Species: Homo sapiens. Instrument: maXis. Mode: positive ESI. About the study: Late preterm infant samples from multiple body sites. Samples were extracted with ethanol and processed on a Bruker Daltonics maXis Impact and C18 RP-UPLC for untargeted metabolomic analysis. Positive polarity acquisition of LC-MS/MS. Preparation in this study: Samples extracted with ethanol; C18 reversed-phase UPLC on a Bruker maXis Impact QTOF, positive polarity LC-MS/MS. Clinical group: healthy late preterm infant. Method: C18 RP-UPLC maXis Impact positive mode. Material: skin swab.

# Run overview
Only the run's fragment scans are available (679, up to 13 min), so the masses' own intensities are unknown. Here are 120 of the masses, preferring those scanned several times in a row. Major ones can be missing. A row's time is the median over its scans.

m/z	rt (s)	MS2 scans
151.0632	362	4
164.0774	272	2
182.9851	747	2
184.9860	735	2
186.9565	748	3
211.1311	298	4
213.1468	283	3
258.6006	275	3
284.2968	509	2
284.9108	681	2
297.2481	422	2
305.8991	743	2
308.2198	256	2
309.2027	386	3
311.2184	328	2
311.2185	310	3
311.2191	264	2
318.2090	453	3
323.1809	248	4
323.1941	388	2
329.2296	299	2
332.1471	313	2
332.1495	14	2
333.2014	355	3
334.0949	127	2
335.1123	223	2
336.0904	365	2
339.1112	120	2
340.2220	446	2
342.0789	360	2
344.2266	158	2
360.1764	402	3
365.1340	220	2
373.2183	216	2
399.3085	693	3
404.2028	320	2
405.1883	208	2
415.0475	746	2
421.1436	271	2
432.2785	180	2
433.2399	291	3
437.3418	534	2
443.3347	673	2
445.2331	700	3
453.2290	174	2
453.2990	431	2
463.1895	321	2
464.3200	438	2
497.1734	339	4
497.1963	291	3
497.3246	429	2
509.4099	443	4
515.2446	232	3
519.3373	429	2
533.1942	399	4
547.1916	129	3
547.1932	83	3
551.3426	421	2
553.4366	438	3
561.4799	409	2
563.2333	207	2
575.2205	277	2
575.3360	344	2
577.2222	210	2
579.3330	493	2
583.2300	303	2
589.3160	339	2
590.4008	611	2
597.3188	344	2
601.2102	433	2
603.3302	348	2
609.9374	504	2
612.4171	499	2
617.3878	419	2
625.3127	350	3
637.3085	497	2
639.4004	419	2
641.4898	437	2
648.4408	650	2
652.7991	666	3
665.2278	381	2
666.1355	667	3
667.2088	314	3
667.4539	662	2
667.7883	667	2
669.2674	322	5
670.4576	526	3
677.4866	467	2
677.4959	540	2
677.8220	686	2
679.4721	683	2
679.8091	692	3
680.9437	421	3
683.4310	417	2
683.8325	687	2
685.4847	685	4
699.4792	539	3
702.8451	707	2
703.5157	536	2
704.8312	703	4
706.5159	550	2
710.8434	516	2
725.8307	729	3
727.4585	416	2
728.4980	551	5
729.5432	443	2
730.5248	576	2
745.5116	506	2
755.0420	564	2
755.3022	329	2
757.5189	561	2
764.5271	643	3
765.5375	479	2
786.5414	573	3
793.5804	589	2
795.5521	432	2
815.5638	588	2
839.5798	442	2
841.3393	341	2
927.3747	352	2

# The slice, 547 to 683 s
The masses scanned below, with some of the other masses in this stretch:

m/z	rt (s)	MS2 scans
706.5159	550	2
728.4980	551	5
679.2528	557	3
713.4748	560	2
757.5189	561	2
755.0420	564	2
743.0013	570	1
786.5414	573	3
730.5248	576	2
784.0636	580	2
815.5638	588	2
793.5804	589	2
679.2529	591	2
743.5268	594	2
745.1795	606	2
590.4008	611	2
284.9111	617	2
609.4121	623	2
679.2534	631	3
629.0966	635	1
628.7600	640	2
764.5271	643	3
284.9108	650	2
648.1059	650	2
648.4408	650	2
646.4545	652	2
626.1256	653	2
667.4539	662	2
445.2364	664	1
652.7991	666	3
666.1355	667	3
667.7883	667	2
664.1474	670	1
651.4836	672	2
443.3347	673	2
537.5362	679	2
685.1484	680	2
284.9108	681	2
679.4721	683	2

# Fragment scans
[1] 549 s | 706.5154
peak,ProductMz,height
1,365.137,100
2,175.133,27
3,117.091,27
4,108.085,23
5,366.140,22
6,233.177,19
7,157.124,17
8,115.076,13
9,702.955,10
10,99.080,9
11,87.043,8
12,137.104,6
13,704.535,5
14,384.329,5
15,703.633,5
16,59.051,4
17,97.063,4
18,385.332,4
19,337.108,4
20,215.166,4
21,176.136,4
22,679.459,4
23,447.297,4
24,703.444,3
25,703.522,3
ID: Ion formula probably C41H73NO6P+. Another ion of the same compound would help confirm this.

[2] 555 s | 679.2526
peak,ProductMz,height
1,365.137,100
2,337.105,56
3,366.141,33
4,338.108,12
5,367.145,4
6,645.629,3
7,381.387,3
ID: Formula candidates: C40H39O10+, score 0.18. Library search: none.

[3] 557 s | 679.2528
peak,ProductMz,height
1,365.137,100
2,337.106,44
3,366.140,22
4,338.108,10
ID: Formula candidates: C40H39O10+, score 0.15. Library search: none.

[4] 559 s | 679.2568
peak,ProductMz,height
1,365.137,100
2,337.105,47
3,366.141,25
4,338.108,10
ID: Formula candidates: C33H43O15+, score 0.24; C28H43N2O17+, score 0.08. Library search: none.

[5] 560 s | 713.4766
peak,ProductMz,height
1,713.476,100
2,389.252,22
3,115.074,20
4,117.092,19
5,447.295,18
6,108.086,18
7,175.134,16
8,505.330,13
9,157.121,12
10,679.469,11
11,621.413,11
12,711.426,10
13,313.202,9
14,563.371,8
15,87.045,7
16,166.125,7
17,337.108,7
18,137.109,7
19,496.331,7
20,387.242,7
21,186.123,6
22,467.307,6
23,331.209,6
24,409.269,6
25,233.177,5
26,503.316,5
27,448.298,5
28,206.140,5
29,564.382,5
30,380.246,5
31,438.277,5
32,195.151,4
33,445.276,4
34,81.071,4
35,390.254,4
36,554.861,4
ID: Low-mass fragments fit 137.109 C8H13N2+, 87.045 C4H7O2+, 81.071 C6H9+. No confident formula. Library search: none.

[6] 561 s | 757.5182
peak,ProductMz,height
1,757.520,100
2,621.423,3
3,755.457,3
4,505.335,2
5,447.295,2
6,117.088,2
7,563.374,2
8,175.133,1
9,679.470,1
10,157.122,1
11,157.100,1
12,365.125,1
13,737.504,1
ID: Ion formula probably C42H75N2NaO6P+. Another ion of the same compound would help confirm this.

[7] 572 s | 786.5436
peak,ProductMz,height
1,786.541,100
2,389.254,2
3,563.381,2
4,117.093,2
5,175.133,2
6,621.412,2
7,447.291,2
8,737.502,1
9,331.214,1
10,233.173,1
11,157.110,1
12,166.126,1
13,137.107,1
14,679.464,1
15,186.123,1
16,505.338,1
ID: Ion formula probably C44H78NNaO7P+. Another ion of the same compound would help confirm this. (p = 0.67).
Annotated peaks:
  786.541 precursor
  233.173 C12H25O4+
  175.133 C9H19O3+
  117.093 C6H13O2+

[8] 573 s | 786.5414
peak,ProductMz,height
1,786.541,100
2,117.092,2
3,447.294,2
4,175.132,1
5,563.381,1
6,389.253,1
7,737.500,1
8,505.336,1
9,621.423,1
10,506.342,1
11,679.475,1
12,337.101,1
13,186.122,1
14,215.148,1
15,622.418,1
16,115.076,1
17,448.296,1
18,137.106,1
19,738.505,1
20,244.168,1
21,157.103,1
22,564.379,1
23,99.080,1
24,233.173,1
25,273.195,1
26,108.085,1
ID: Likely the lipid PC O-36:6 (C44H78NO7P, [M+Na]+). Another ion of the same compound would help confirm this. (p = 0.74).
Annotated peaks:
  786.541 precursor
  233.173 C12H25O4+
  175.132 C9H19O3+
  157.103 C12H13+
  117.092 C6H13O2+
  115.076 C6H11O2+
  99.080 C6H11O+

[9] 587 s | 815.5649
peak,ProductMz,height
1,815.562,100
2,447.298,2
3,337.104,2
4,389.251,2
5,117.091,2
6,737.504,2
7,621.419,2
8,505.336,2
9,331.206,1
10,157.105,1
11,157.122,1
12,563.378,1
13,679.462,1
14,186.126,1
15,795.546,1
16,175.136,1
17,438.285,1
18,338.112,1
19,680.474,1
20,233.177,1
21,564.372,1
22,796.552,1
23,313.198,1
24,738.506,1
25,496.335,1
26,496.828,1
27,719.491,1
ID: Ion formula probably C46H81NaO8P+. Another ion of the same compound would help confirm this. (p = 0.59).
Annotated peaks:
  815.562 precursor
  233.177 C12H25O4+
  157.122 C9H17O2+
  117.091 C6H13O2+

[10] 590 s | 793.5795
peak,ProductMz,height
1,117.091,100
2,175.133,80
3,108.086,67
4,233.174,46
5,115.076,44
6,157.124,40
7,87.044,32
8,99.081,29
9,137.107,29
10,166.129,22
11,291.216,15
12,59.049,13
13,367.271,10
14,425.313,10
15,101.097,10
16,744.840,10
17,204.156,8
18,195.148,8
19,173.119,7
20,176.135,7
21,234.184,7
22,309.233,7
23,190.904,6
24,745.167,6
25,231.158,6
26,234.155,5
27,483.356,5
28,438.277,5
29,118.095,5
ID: Ion formula probably C46H82O8P+. Another ion of the same compound would help confirm this. (p = 0.54).
Annotated peaks:
  483.356 C28H52O4P+
  291.216 C15H31O5+
  233.174 C12H25O4+
  231.158 C12H23O4+
  175.133 C9H19O3+
  173.119 C9H17O3+
  157.124 C9H17O2+
  117.091 C6H13O2+
  115.076 C6H11O2+
  101.097 C6H13O+
  99.081 C6H11O+
  87.044 C4H7O2+
  59.049 C3H7O+

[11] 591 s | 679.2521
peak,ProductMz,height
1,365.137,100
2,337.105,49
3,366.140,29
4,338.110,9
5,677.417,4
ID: Formula candidates: C40H39O10+, score 0.12. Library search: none.

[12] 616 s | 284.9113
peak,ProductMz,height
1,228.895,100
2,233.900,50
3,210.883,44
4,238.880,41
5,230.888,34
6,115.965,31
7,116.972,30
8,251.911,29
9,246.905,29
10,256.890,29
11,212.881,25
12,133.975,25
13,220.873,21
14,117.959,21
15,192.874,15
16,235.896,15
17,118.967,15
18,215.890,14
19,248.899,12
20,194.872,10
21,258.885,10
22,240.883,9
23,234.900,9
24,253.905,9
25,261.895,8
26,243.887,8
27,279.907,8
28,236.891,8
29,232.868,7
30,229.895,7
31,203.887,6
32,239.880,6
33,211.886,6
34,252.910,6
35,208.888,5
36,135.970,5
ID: Likely inorganic or metal-containing ion. (p = 0.80)

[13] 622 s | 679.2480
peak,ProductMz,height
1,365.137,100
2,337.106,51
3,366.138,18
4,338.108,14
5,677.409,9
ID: Formula candidates: C29H43O18+, score 0.27. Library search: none.

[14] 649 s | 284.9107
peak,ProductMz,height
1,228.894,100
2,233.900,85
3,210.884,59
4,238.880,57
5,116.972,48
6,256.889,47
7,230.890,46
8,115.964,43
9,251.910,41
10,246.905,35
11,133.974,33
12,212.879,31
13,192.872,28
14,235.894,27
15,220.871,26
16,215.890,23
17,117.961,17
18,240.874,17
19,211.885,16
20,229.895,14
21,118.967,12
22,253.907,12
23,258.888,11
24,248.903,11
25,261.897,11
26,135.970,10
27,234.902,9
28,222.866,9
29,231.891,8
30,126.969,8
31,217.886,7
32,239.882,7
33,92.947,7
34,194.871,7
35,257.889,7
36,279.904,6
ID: Likely inorganic or metal-containing ion. (p = 0.80)

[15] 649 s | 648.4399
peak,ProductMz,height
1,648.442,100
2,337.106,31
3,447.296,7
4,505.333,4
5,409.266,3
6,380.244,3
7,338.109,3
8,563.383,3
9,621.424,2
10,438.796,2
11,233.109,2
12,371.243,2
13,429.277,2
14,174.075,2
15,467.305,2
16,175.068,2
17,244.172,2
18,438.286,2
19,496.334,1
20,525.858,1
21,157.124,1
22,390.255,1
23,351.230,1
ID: Formula candidates: C37H63NO6P+, score 0.09. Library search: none.

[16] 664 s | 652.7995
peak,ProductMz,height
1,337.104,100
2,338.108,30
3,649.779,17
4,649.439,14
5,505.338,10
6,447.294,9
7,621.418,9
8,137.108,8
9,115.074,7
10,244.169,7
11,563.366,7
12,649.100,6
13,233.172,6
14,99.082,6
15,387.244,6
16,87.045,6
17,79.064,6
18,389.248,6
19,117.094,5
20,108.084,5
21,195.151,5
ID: Low-mass fragments fit 99.082 C6H11O+, 87.045 C4H7O2+. No confident formula. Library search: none.

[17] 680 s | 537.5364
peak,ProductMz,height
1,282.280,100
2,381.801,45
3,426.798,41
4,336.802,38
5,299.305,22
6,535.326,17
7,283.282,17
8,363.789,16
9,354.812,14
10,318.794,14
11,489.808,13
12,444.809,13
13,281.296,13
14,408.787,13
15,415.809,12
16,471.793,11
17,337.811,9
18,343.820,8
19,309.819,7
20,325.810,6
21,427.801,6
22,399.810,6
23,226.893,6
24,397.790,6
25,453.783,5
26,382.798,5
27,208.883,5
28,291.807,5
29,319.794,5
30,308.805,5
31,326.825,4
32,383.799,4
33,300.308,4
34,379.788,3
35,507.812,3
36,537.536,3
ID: Tentatively N-[2-(hexadecanoylamino)ethyl]hexadecanamide, CCCCCCCCCCCCCCCC(=O)NCCNC(=O)CCCCCCCCCCCCCCC or a related isomer (C34H68N2O2, [M+H]+). Some main peaks are unassigned, so the spectrum may be mixed.

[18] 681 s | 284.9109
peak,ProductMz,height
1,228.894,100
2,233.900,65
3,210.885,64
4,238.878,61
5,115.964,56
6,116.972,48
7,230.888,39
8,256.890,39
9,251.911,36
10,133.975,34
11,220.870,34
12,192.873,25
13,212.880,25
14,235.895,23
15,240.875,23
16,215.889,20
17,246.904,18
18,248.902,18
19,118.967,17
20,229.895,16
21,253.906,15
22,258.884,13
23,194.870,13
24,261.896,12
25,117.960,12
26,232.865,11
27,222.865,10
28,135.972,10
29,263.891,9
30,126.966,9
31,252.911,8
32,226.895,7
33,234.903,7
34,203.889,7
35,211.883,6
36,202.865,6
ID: Likely inorganic or metal-containing ion. (p = 0.80)

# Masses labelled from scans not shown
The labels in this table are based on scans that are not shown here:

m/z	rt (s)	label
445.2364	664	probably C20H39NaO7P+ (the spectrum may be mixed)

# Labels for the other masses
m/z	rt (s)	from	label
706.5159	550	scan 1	tentatively C41H73NO6P+
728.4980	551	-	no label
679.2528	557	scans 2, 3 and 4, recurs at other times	no label (perhaps background, or a peak's tail)
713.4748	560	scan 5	no label
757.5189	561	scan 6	tentatively C42H75N2NaO6P+
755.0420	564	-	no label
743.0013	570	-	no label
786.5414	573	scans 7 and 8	likely PC O-36:6, C44H78NO7P [M+Na]+
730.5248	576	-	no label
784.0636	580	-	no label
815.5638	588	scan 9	tentatively C46H81NaO8P+
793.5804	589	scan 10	tentatively C46H82O8P+
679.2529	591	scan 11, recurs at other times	no label (perhaps background, or a peak's tail)
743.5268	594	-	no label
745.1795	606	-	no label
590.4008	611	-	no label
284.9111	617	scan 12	probably an inorganic or metal-containing ion
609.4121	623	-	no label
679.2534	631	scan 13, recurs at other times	no label (perhaps background, or a peak's tail)
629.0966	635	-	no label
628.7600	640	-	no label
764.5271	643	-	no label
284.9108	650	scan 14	probably an inorganic or metal-containing ion
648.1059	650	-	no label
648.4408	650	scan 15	no label
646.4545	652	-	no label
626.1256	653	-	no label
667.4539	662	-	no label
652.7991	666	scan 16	no label
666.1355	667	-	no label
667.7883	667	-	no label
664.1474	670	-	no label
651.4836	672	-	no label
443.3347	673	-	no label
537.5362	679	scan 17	tentatively N-[2-(hexadecanoylamino)ethyl]hexadecanamide or an isomer, C34H68N2O2 [M+H]+ (the spectrum may be mixed), usually a lab contaminant
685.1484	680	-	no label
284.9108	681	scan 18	probably an inorganic or metal-containing ion
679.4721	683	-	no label